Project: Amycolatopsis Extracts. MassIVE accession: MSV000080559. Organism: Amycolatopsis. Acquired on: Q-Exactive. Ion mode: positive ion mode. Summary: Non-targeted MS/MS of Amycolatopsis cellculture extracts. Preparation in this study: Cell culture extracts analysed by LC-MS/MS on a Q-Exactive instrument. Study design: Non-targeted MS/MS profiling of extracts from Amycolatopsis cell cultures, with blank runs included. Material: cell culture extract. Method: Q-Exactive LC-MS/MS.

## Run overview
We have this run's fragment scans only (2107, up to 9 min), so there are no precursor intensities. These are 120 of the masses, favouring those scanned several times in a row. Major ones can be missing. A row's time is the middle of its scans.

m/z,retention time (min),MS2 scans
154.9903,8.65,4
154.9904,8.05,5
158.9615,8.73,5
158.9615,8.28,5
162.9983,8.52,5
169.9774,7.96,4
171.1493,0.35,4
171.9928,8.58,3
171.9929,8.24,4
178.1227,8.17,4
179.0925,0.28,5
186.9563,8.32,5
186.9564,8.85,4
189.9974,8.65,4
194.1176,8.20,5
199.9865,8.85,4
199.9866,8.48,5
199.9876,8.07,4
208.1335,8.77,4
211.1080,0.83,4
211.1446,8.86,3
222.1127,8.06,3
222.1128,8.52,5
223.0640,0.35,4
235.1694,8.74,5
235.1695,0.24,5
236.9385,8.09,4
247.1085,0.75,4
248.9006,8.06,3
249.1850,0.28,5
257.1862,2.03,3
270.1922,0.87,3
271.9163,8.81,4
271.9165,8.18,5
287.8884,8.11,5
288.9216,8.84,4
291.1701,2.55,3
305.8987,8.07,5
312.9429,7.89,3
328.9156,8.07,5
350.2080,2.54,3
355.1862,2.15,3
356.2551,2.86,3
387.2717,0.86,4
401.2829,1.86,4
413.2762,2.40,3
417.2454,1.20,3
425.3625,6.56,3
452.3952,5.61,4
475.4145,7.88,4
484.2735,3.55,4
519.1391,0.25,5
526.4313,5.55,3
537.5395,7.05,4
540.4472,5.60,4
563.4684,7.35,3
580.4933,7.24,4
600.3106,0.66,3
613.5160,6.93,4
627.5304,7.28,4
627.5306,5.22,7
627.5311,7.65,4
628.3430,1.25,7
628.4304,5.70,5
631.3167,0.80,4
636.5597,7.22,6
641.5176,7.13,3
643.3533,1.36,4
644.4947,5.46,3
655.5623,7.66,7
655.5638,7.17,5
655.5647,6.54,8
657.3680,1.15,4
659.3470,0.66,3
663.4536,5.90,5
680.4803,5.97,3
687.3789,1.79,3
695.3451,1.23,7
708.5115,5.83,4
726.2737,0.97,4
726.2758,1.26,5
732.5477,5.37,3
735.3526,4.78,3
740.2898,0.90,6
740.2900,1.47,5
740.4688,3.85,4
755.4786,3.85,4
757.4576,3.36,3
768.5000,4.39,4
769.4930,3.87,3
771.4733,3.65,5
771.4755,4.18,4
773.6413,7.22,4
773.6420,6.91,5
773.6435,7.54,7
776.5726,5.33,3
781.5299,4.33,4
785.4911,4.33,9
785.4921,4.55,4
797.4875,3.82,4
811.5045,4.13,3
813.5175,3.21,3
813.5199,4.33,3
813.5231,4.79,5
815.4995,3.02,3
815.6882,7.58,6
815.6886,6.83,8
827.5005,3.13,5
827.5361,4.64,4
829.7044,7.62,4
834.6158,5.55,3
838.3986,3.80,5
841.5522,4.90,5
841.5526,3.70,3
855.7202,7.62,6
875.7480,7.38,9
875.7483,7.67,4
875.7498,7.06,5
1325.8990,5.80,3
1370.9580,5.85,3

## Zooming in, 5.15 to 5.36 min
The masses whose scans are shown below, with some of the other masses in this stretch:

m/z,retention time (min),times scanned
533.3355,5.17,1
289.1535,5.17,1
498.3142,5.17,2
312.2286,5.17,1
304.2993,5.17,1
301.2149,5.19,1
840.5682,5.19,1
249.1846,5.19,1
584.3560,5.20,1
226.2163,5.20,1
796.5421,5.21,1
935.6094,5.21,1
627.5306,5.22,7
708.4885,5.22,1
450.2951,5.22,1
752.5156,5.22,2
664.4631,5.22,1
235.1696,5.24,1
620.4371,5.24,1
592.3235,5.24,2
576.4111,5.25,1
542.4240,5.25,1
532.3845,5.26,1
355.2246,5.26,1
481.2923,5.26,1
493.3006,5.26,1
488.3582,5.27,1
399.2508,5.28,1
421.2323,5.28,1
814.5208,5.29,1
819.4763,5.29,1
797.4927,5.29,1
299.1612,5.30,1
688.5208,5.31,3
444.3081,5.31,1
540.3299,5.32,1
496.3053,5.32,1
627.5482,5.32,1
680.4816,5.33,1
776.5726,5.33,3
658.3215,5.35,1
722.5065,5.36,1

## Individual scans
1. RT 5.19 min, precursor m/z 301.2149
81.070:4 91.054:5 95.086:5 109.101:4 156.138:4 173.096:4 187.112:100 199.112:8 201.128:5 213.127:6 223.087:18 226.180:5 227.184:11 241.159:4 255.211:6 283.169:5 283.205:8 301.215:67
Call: C20H29O2+; most likely C20H28O2 as [M+H]+. No structure assigned. Estimated probability 0.83.
Assigned peaks: 91.054 = C7H7+ | 95.086 = C7H11+ | 109.101 = C8H13+ | 173.096 = C12H13O+ | 187.112 = C13H15O+ | 199.112 = C14H15O+ | 201.128 = C14H17O+ | 213.127 = C15H17O+ loss of C5H12O | 241.159 = C17H21O+ loss of C3H8O | 255.211 = C19H27+ loss of CH2O2 | 283.205 = C20H27O+ loss of H2O | 301.215 = C20H29O2+ (precursor)

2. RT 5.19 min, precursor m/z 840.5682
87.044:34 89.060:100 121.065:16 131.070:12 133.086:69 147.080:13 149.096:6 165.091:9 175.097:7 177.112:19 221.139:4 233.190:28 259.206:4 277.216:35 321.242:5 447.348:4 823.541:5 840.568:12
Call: C42H82NO15+; most likely C42H78O15 as [M+NH4]+. No structure assigned. Estimated probability 0.74.
Assigned peaks: 87.044 = C4H7O2+ | 89.060 = C4H9O2+ | 121.065 = C8H9O+ | 131.070 = C6H11O3+ | 133.086 = C6H13O3+ | 147.080 = C10H11O+ | 149.096 = C10H13O+ | 165.091 = C10H13O2+ | 175.097 = C8H15O4+ | 177.112 = C8H17O4+ | 233.190 = C16H25O+ | 277.216 = C18H29O2+ | 321.242 = C20H33O3+ | 447.348 = C28H47O4+ | 823.541 = C42H79O15+ loss of NH3 | 840.568 = C42H82NO15+ (precursor)

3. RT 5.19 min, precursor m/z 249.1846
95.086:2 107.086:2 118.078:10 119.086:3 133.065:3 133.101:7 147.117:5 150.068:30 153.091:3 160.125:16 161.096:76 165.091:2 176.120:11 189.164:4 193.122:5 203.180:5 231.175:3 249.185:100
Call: Tentative composition C16H25O2+. Estimated probability 0.86.
Assigned peaks: 118.078 = C9H10+• | 119.086 = C9H11+ | 133.065 = C9H9O+ | 133.101 = C10H13+ | 147.117 = C11H15+ | 150.068 = C9H10O2+• | 160.125 = C12H16+• | 161.096 = C11H13O+ loss of C5H12O | 176.120 = C12H16O+• | 189.164 = C14H21+ loss of C2H4O2 | 193.122 = C12H17O2+ loss of C4H8 | 203.180 = C15H23+ loss of CH2O2 | 231.175 = C16H23O+ loss of H2O | 249.185 = C16H25O2+ (precursor)

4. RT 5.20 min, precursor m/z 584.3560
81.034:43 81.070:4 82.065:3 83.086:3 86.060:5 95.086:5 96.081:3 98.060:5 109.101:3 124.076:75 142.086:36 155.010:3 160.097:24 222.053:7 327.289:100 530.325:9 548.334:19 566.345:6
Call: Candidate ion formulas, none certain: C27H55NO10P+ 0.49; C34H50NO7+ 0.31; C32H51NNaO7+ 0.12. Losses from the precursor: 2 H2O to 548.334. Fragments with one fitting formula: 86.060 C4H8NO+, 81.034 C5H5O+.

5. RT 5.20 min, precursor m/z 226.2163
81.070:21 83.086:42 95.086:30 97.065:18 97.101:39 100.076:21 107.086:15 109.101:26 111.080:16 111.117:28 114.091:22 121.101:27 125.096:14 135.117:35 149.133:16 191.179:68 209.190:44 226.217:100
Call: Tentative composition C14H28NO+. Estimated probability 0.85.
Assigned peaks: 81.070 = C6H9+ | 83.086 = C6H11+ | 95.086 = C7H11+ | 97.065 = C6H9O+ | 97.101 = C7H13+ | 100.076 = C5H10NO+ | 107.086 = C8H11+ | 109.101 = C8H13+ | 111.080 = C7H11O+ | 111.117 = C8H15+ | 114.091 = C6H12NO+ | 121.101 = C9H13+ | 125.096 = C8H13O+ | 149.133 = C11H17+ | 191.179 = C14H23+ loss of H2O + NH3 | 209.190 = C14H25O+ loss of NH3 | 226.217 = C14H28NO+ (precursor)

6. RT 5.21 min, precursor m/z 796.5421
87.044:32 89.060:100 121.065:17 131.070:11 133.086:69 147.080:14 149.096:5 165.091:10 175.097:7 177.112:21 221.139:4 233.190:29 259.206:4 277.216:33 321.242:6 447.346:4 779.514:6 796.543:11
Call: C40H78NO14+; most likely C40H74O14 as [M+NH4]+. No structure assigned. Estimated probability 0.97.
Ranked candidates for C40H74O14 [M+NH4]+: Triton X-100.13, CC(C)(C)CC(C)(C)c1ccc(OCCOCCOCCOCCOCCOCCOCCOCCOCCOCCOCCOCCOCCO)cc1 (48%) | CCCCCCCCc1ccc(OCCOCCOCCOCCOCCOCCOCCOCCOCCOCCOCCOCCOCCO)cc1 (15%) | none of these (37%)
Assigned peaks: 87.044 = C4H7O2+ | 89.060 = C4H9O2+ | 121.065 = C8H9O+ | 131.070 = C6H11O3+ | 133.086 = C6H13O3+ | 147.080 = C10H11O+ | 149.096 = C10H13O+ | 165.091 = C10H13O2+ | 175.097 = C8H15O4+ | 177.112 = C8H17O4+ | 233.190 = C16H25O+ | 277.216 = C18H29O2+ | 321.242 = C20H33O3+ | 779.514 = C40H75O14+ loss of NH3 | 796.543 = C40H78NO14+ (precursor)

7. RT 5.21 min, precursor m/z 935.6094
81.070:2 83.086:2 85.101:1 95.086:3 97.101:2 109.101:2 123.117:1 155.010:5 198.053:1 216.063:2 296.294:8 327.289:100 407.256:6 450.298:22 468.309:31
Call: Ion formula C44H93N2O14P2+; adduct and structure open. Estimated probability 0.96.
Assigned peaks: 155.010 = C3H8O5P+ | 296.294 = C19H38NO+ | 327.289 = C20H39O3+

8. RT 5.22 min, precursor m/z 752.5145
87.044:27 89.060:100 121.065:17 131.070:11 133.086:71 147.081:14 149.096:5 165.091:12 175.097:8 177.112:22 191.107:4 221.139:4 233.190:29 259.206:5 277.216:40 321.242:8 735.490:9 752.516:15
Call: [M+NH4]+ of C38H70O13; best candidate, uncertain: CC(C)(C)CC(C)(C)c1ccc(OCCOCCOCCOCCOCCOCCOCCOCCOCCOCCOCCOCCO)cc1. Estimated probability 0.59.
Ranked candidates for C38H70O13 [M+NH4]+: CC(C)(C)CC(C)(C)c1ccc(OCCOCCOCCOCCOCCOCCOCCOCCOCCOCCOCCOCCO)cc1 (59%) | CCCCCCCCc1ccc(OCCOCCOCCOCCOCCOCCOCCOCCOCCOCCOCCOCCO)cc1 (8%) | none of these (33%)
Assigned peaks: 87.044 = C4H7O2+ | 89.060 = C4H9O2+ | 121.065 = C8H9O+ | 131.070 = C6H11O3+ | 133.086 = C6H13O3+ | 147.081 = C10H11O+ | 149.096 = C10H13O+ | 165.091 = C10H13O2+ | 175.097 = C8H15O4+ | 177.112 = C8H17O4+ | 233.190 = C16H25O+ | 259.206 = C18H27O+ | 277.216 = C18H29O2+ | 321.242 = C20H33O3+ | 735.490 = C38H71O13+ loss of NH3 | 752.516 = C38H74NO13+ (precursor)

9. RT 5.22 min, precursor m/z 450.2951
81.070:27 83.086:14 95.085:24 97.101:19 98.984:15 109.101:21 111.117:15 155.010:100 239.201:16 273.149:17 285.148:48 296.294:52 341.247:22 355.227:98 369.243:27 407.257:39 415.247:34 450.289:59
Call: Fragments with one fitting formula: 111.117 C8H15+, 109.101 C8H13+, 97.101 C7H13+, 95.085 C7H11+, 83.086 C6H11+, 81.070 C6H9+.

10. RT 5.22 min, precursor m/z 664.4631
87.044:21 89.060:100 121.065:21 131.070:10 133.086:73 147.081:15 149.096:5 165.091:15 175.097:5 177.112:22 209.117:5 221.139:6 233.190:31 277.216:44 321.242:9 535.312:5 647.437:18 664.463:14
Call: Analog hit: Nonoxynol-9 | CCCCCCCCCc1ccc(OCCOCCOCCOCCOCCOCCOCCOCCOCCO)cc1 | [M+NH4]+ | delta +30.0106 | +CH2O. Formula C34H62O11, [M+NH4]+. Treat the relationship as a lead only.
Assigned peaks: 87.044 = C4H7O2+ | 89.060 = C4H9O2+ | 121.065 = C8H9O+ | 131.070 = C6H11O3+ | 133.086 = C6H13O3+ | 147.081 = C10H11O+ | 149.096 = C10H13O+ | 165.091 = C10H13O2+ | 175.097 = C8H15O4+ | 177.112 = C8H17O4+ | 209.117 = C12H17O3+ | 221.139 = C10H21O5+ | 277.216 = C18H29O2+ | 321.242 = C20H33O3+ | 647.437 = C34H63O11+ loss of NH3 | 664.463 = C34H66NO11+ (precursor)

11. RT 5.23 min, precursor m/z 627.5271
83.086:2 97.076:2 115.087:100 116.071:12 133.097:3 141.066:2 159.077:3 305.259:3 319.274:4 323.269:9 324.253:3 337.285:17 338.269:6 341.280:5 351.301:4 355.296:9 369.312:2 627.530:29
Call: C36H71N2O6+; most likely C36H70N2O6 as [M+H]+. No structure assigned. Estimated probability 0.99.
Assigned peaks: 115.087 = C5H11N2O+ | 116.071 = C5H10NO2+ | 319.274 = C20H35N2O+ | 323.269 = C19H35N2O2+ | 337.285 = C20H37N2O2+ | 338.269 = C20H36NO3+ | 341.280 = C19H37N2O3+ | 355.296 = C20H39N2O3+ | 627.530 = C36H71N2O6+ (precursor)

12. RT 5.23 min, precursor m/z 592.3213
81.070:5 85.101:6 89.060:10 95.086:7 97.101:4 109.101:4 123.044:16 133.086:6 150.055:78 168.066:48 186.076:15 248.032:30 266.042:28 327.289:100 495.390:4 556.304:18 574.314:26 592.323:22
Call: Candidate ion formulas, none certain: C28H51NO10P+ 0.42; C30H46N3O9+ 0.13. Fragments with one fitting formula: 95.086 C7H11+, 89.060 C4H9O2+, 85.101 C6H13+, 81.070 C6H9+.

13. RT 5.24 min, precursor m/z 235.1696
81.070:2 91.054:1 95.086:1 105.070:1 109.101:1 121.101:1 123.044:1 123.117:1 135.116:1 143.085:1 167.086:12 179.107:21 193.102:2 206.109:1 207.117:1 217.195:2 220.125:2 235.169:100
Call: C15H23O2+; most likely C15H22O2 as [M+H]+. No structure assigned. Estimated probability 0.98.
Ranked candidates for C15H22O2 [M+H]+: heptyl 2-methylbenzoate, CCCCCCCOC(=O)c1ccccc1C (33%) | none of these (67%)
Assigned peaks: 81.070 = C6H9+ | 91.054 = C7H7+ | 95.086 = C7H11+ | 105.070 = C8H9+ | 109.101 = C8H13+ | 123.044 = C7H7O2+ | 179.107 = C11H15O2+ loss of C4H8 | 235.169 = C15H23O2+ (precursor)

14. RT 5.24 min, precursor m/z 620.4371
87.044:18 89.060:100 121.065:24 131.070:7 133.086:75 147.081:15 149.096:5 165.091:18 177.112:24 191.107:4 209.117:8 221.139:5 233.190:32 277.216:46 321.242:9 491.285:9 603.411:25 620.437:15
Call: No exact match. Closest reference: Nonoxynol-9, CCCCCCCCCc1ccc(OCCOCCOCCOCCOCCOCCOCCOCCOCCO)cc1 ([M+NH4]+ 634.4525), shifted by -14.0157 (-CH2). That gives C32H58O10 ([M+NH4]+). Most simply one CH2 fewer (demethylated form or lower homolog), position undetermined. Treat the relationship as a lead only.
Assigned peaks: 87.044 = C4H7O2+ | 89.060 = C4H9O2+ | 121.065 = C8H9O+ | 131.070 = C6H11O3+ | 133.086 = C6H13O3+ | 147.081 = C10H11O+ | 149.096 = C10H13O+ | 165.091 = C10H13O2+ | 177.112 = C8H17O4+ | 191.107 = C12H15O2+ | 209.117 = C12H17O3+ | 221.139 = C10H21O5+ | 233.190 = C16H25O+ | 277.216 = C18H29O2+ | 321.242 = C20H33O3+ | 491.285 = C24H43O10+ | 603.411 = C32H59O10+ loss of NH3 | 620.437 = C32H62NO10+ (precursor)

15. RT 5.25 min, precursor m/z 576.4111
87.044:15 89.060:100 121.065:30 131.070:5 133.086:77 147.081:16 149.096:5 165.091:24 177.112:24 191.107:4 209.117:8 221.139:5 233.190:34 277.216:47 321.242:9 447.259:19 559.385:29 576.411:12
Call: [M+NH4]+ of C30H54O9; best candidate, uncertain: Anapoe-X-114, CC(C)(C)CC(C)(C)c1ccc(OCCOCCOCCOCCOCCOCCOCCOCCO)cc1. Estimated probability 0.53.
Ranked candidates for C30H54O9 [M+NH4]+: Anapoe-X-114, CC(C)(C)CC(C)(C)c1ccc(OCCOCCOCCOCCOCCOCCOCCOCCO)cc1 (53%) | CCCCCCCCc1ccc(OCCOCCOCCOCCOCCOCCOCCOCCO)cc1 (11%) | none of these (36%)
Assigned peaks: 87.044 = C4H7O2+ | 89.060 = C4H9O2+ | 121.065 = C8H9O+ | 131.070 = C6H11O3+ | 133.086 = C6H13O3+ | 147.081 = C10H11O+ | 149.096 = C10H13O+ | 165.091 = C10H13O2+ | 177.112 = C8H17O4+ | 209.117 = C12H17O3+ | 221.139 = C10H21O5+ | 233.190 = C16H25O+ | 277.216 = C18H29O2+ | 447.259 = C22H39O9+ | 559.385 = C30H55O9+ loss of NH3 | 576.411 = C30H58NO9+ (precursor)

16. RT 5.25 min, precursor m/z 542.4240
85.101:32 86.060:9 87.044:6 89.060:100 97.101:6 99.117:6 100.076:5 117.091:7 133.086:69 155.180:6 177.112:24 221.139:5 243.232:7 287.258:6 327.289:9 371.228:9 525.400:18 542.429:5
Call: Ion formula C27H60NO9+; adduct and structure open. Estimated probability 0.99.
Assigned peaks: 85.101 = C6H13+ | 87.044 = C4H7O2+ | 89.060 = C4H9O2+ | 97.101 = C7H13+ | 99.117 = C7H15+ | 117.091 = C6H13O2+ | 133.086 = C6H13O3+ | 155.180 = C11H23+ | 177.112 = C8H17O4+ | 221.139 = C10H21O5+ | 243.232 = C15H31O2+ | 287.258 = C17H35O3+ | 371.228 = C16H35O9+ | 525.400 = C27H57O9+ loss of NH3 | 542.429 = C27H60NO9+ (precursor)

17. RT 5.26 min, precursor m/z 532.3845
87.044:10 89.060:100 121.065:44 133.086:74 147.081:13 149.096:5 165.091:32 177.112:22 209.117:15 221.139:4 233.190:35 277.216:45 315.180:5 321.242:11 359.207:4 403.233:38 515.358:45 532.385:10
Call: Likely CC(C)(C)CC(C)(C)c1ccc(OCCOCCOCCOCCOCCOCCOCCO)cc1 (C28H50O8, [M+NH4]+). Estimated probability 0.78.
Ranked candidates for C28H50O8 [M+NH4]+: CC(C)(C)CC(C)(C)c1ccc(OCCOCCOCCOCCOCCOCCOCCO)cc1 (78%) | none of these (22%)
Assigned peaks: 87.044 = C4H7O2+ | 121.065 = C8H9O+ | 147.081 = C10H11O+ | 149.096 = C10H13O+ | 165.091 = C10H13O2+ | 209.117 = C12H17O3+ | 233.190 = C16H25O+ (piece *CCOc1ccc(C(C)(C)CC(C)(C)C)cc1) | 277.216 = C18H29O2+ (piece *CCOCCOc1ccc(C(C)(C)CC(C)(C)C)cc1) | 315.180 = C16H27O6+ | 359.207 = C18H31O7+ | 403.233 = C20H35O8+ (piece *c1ccc(OCCOCCOCCOCCOCCOCCOCCO)cc1) | 515.358 = C28H51O8+ loss of NH3 | 532.385 = C28H54NO8+ (precursor)

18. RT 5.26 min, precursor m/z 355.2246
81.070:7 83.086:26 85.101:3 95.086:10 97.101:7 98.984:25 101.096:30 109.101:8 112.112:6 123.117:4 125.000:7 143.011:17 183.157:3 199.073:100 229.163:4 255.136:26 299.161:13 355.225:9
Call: Ion formula C16H36O6P+; adduct and structure open. Estimated probability 0.98. Likely class: Organic phosphoric acids and derivatives.
Assigned peaks: 81.070 = C6H9+ | 83.086 = C6H11+ | 95.086 = C7H11+ | 97.101 = C7H13+ | 98.984 = H4O4P+ | 101.096 = C6H13O+ | 109.101 = C8H13+ | 125.000 = C2H6O4P+ | 143.011 = C2H8O5P+ | 199.073 = C6H16O5P+ | 255.136 = C10H24O5P+ | 299.161 = C12H28O6P+ loss of C4H8 | 355.225 = C16H36O6P+ (precursor)

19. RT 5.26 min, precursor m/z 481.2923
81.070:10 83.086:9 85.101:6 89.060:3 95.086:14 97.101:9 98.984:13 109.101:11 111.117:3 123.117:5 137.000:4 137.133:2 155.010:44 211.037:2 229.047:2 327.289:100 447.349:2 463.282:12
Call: Tentative composition C23H46O8P+. Estimated probability 0.79. Likely class: Glycerophospholipids.
Assigned peaks: 81.070 = C6H9+ | 83.086 = C6H11+ | 85.101 = C6H13+ | 95.086 = C7H11+ | 97.101 = C7H13+ | 98.984 = H4O4P+ | 109.101 = C8H13+ | 123.117 = C9H15+ | 155.010 = C3H8O5P+ | 327.289 = C20H39O3+ | 463.282 = C23H44O7P+ loss of H2O

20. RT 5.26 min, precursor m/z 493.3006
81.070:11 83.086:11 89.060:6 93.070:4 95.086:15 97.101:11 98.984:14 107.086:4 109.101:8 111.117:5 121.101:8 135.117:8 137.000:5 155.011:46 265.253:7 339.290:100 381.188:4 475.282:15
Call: Fragments with one fitting formula: 135.117 C10H15+, 121.101 C9H13+, 111.117 C8H15+, 109.101 C8H13+, 97.101 C7H13+, 95.086 C7H11+, 89.060 C4H9O2+, 83.086 C6H11+, 81.070 C6H9+.

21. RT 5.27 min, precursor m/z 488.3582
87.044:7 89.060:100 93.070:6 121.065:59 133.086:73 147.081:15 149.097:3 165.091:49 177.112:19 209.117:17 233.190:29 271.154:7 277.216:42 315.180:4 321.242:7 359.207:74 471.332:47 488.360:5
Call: Likely CC(C)(C)CC(C)(C)c1ccc(OCCOCCOCCOCCOCCOCCO)cc1 (C26H46O7, [M+NH4]+). Estimated probability 0.78. Likely class: Benzene and substituted derivatives.
Ranked candidates for C26H46O7 [M+NH4]+: CC(C)(C)CC(C)(C)c1ccc(OCCOCCOCCOCCOCCOCCO)cc1 (78%) | none of these (22%)
Assigned peaks: 87.044 = C4H7O2+ | 93.070 = C7H9+ | 121.065 = C8H9O+ | 147.081 = C10H11O+ | 165.091 = C10H13O2+ | 209.117 = C12H17O3+ | 233.190 = C16H25O+ (piece *CCOc1ccc(C(C)(C)CC(C)(C)C)cc1) | 271.154 = C14H23O5+ | 315.180 = C16H27O6+ | 359.207 = C18H31O7+ (piece *c1ccc(OCCOCCOCCOCCOCCOCCO)cc1) | 471.332 = C26H47O7+ loss of NH3 | 488.360 = C26H50NO7+ (precursor)

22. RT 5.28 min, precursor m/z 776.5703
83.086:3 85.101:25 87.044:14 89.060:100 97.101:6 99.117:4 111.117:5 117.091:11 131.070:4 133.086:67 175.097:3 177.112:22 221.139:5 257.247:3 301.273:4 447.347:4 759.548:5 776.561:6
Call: C38H82NO14+; most likely C38H78O14 as [M+NH4]+. No structure assigned. Estimated probability 0.91. Likely class: Organooxygen compounds.
Assigned peaks: 85.101 = C6H13+ | 87.044 = C4H7O2+ | 89.060 = C4H9O2+ | 97.101 = C7H13+ | 111.117 = C8H15+ | 117.091 = C6H13O2+ | 131.070 = C6H11O3+ | 133.086 = C6H13O3+ | 177.112 = C8H17O4+ | 221.139 = C10H21O5+ | 301.273 = C18H37O3+ | 759.548 = C38H79O14+ loss of NH3

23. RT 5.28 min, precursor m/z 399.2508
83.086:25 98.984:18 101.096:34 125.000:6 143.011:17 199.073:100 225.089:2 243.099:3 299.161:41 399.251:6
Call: Level 2: Tri(butoxyethyl)phosphate | C18H39O7P | [M+H]+ | CCCCOCCOP(=O)(OCCOCCCC)OCCOCCCC Isomers are not excluded.
Assigned peaks: 83.086 = C6H11+ | 98.984 = H4O4P+ | 101.096 = C6H13O+ (piece *CCOCCCC) | 125.000 = C2H6O4P+ | 143.011 = C2H8O5P+ | 199.073 = C6H16O5P+ | 225.089 = C8H18O5P+ | 243.099 = C8H20O6P+ | 299.161 = C12H28O6P+ (piece *OP(=O)(OCCOCCCC)OCCOCCCC) | 399.251 = C18H40O7P+ (precursor)

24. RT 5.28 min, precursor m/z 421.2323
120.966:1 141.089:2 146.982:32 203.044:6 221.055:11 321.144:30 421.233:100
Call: Appears at about the same time as scan 23, and together they fit one molecule, C18H39O7P, as [M+H]+ there and [M+Na]+ here. So this ion is probably C18H39NaO7P+.
Assigned peaks: 141.089 = C6H14NaO2+ | 146.982 = C2H5NaO4P+ | 203.044 = C6H13NaO4P+ | 221.055 = C6H15NaO5P+ | 321.144 = C12H27NaO6P+ | 421.233 = C18H39NaO7P+ (precursor)

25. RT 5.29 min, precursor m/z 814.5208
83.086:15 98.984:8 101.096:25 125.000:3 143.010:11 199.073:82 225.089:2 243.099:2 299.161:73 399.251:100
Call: Comes out with scan 23, and the two masses fit one molecule, C18H39O7P, as [M+H]+ there and [2M+NH4]+ here. Likely Tri(butoxyethyl)phosphate, CCCCOCCOP(=O)(OCCOCCCC)OCCOCCCC (C18H39O7P, [2M+NH4]+). Estimated probability 0.85. Likely class: Organic phosphoric acids and derivatives. Another ion of the same compound would help confirm this.
Assigned peaks: 83.086 = C6H11+ | 98.984 = H4O4P+ | 101.096 = C6H13O+ (piece *CCOCCCC) | 143.010 = C2H8O5P+ | 199.073 = C6H16O5P+ | 299.161 = C12H28O6P+ (piece *OP(=O)(OCCOCCCC)OCCOCCCC)

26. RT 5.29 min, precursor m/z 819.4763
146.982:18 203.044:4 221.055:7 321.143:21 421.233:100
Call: Comes out with scan 23, and together they fit one molecule, C18H39O7P, as [M+H]+ there and [2M+Na]+ here. That would make the ion C36H78NaO14P2+.
Assigned peaks: 221.055 = C6H15NaO5P+ | 321.143 = C12H27NaO6P+

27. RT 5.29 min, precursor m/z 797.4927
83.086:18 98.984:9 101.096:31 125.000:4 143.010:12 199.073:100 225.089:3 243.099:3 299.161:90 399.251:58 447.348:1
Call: Appears at about the same time as scan 23, and together they fit one molecule, C18H39O7P, as [M+H]+ there and [2M+H]+ here. The ion is then C36H79O14P2+.
Assigned peaks: 83.086 = C6H11+ | 98.984 = H4O4P+ | 101.096 = C6H13O+ | 125.000 = C2H6O4P+ | 143.010 = C2H8O5P+ | 199.073 = C6H16O5P+ | 299.161 = C12H28O6P+

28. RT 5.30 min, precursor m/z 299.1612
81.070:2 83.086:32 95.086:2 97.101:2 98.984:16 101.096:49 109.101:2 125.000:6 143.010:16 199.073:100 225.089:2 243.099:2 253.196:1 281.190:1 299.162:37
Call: Level 3: C12H27O6P | [M+H]+ | Bis(2-butoxyethyl) hydrogen phosphate or isomer | CCCCOCCOP(=O)(O)OCCOCCCC.
Assigned peaks: 83.086 = C6H11+ | 98.984 = H4O4P+ | 101.096 = C6H13O+ | 143.010 = C2H8O5P+ | 199.073 = C6H16O5P+ | 243.099 = C8H20O6P+ loss of C4H8 | 299.162 = C12H28O6P+ (precursor)

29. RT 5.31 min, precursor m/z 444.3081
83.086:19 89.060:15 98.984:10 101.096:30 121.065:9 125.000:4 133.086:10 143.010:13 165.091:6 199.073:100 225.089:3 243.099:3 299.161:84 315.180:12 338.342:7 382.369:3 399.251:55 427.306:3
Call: C20H47NO7P+; most likely C20H43O7P as [M+NH4]+. No structure assigned. Estimated probability 0.83.
Ranked candidates for C20H43O7P [M+NH4]+: CCCCCCOCCOP(=O)(OCCOCCCC)OCCOCCCC (in silico) (10%) | none of these (90%)
Assigned peaks: 83.086 = C6H11+ | 89.060 = C4H9O2+ | 98.984 = H4O4P+ | 101.096 = C6H13O+ | 121.065 = C8H9O+ | 125.000 = C2H6O4P+ | 133.086 = C6H13O3+ | 143.010 = C2H8O5P+ | 165.091 = C10H13O2+ | 199.073 = C6H16O5P+ | 299.161 = C12H28O6P+ | 399.251 = C18H40O7P+ loss of C2H7N

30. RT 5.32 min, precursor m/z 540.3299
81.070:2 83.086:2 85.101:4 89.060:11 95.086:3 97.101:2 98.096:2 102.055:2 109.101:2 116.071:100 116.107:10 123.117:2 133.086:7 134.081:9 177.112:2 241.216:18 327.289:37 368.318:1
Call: Candidate ion formulas, none certain: C25H51NO9P+ 0.32; C32H46NO6+ 0.11. Fragments with one fitting formula: 134.081 C5H12NO3+, 116.071 C5H10NO2+, 89.060 C4H9O2+.

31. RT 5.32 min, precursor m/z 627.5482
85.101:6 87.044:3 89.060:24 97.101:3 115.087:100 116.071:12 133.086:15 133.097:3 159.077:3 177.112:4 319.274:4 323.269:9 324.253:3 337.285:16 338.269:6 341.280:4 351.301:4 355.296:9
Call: Fragments with one fitting formula: 116.071 C5H10NO2+, 115.087 C5H11N2O+, 89.060 C4H9O2+, 85.101 C6H13+.

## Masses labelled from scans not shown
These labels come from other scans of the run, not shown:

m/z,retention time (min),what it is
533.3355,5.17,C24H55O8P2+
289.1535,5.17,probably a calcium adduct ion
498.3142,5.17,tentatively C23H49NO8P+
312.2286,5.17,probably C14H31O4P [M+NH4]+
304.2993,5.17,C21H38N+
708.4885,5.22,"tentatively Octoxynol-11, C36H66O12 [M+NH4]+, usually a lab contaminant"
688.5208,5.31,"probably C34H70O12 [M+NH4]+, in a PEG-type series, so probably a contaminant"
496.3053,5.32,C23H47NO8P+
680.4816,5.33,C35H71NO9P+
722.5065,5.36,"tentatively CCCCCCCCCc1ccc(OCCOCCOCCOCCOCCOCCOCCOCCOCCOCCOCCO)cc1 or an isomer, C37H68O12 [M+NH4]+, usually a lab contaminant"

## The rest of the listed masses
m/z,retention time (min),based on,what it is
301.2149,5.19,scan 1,probably C20H28O2 [M+H]+
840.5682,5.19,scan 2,"probably C42H78O15 [M+NH4]+, in a PEG-type series, so probably a contaminant"
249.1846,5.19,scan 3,tentatively C16H25O2+
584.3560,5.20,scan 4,unknown
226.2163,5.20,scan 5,tentatively C14H28NO+
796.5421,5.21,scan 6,"probably C40H74O14 [M+NH4]+, in a PEG-type series, so probably a contaminant"
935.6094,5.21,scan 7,C44H93N2O14P2+
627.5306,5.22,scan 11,probably C36H70N2O6 [M+H]+
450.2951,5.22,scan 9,unknown
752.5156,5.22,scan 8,"tentatively CC(C)(C)CC(C)(C)c1ccc(OCCOCCOCCOCCOCCOCCOCCOCCOCCOCCOCCOCCO)cc1, C38H70O13 [M+NH4]+, usually a lab contaminant"
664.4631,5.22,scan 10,"probably C34H62O11 [M+NH4]+, in a PEG-type series, so probably a contaminant"
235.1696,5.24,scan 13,probably C15H22O2 [M+H]+
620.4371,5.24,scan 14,"probably C32H58O10 [M+NH4]+, in a PEG-type series, so probably a contaminant"
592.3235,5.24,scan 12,unknown
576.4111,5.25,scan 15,"tentatively Anapoe-X-114, C30H54O9 [M+NH4]+, usually a lab contaminant"
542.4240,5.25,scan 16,C27H60NO9+
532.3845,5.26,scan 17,"likely CC(C)(C)CC(C)(C)c1ccc(OCCOCCOCCOCCOCCOCCOCCO)cc1, C28H50O8 [M+NH4]+, usually a lab contaminant"
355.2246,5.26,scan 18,C16H36O6P+
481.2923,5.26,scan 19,tentatively C23H46O8P+
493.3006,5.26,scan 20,unknown
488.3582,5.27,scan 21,"likely CC(C)(C)CC(C)(C)c1ccc(OCCOCCOCCOCCOCCOCCO)cc1, C26H46O7 [M+NH4]+, usually a lab contaminant"
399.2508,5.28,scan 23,"putatively Tri(butoxyethyl)phosphate, C18H39O7P [M+H]+, usually a lab contaminant"
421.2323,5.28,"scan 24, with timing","probably [M+Na]+ of the molecule that gives 399.2508 (putatively Tri(butoxyethyl)phosphate), usually a lab contaminant"
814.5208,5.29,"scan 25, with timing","probably [2M+NH4]+ of the molecule that gives 399.2508 (putatively Tri(butoxyethyl)phosphate), usually a lab contaminant"
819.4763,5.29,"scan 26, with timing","probably [2M+Na]+ of the molecule that gives 399.2508 (putatively Tri(butoxyethyl)phosphate), usually a lab contaminant"
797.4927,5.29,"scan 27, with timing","probably [2M+H]+ of the molecule that gives 399.2508 (putatively Tri(butoxyethyl)phosphate), usually a lab contaminant"
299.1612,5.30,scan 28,"tentatively Bis(2-butoxyethyl) hydrogen phosphate or an isomer, C12H27O6P [M+H]+, usually a lab contaminant"
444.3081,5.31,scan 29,probably C20H43O7P [M+NH4]+
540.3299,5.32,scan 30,unknown
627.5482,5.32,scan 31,unknown
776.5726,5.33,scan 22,"probably C38H78O14 [M+NH4]+, in a PEG-type series, so probably a contaminant"
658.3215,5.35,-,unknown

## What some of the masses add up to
- At 5.28 min, 5 masses probably come from one molecule, putatively Tri(butoxyethyl)phosphate (C18H39O7P), usually a lab contaminant: 399.2508 [M+H]+, 421.2323 [M+Na]+, 797.4927 [2M+H]+, 819.4763 [2M+Na]+ and 814.5208 [2M+NH4]+.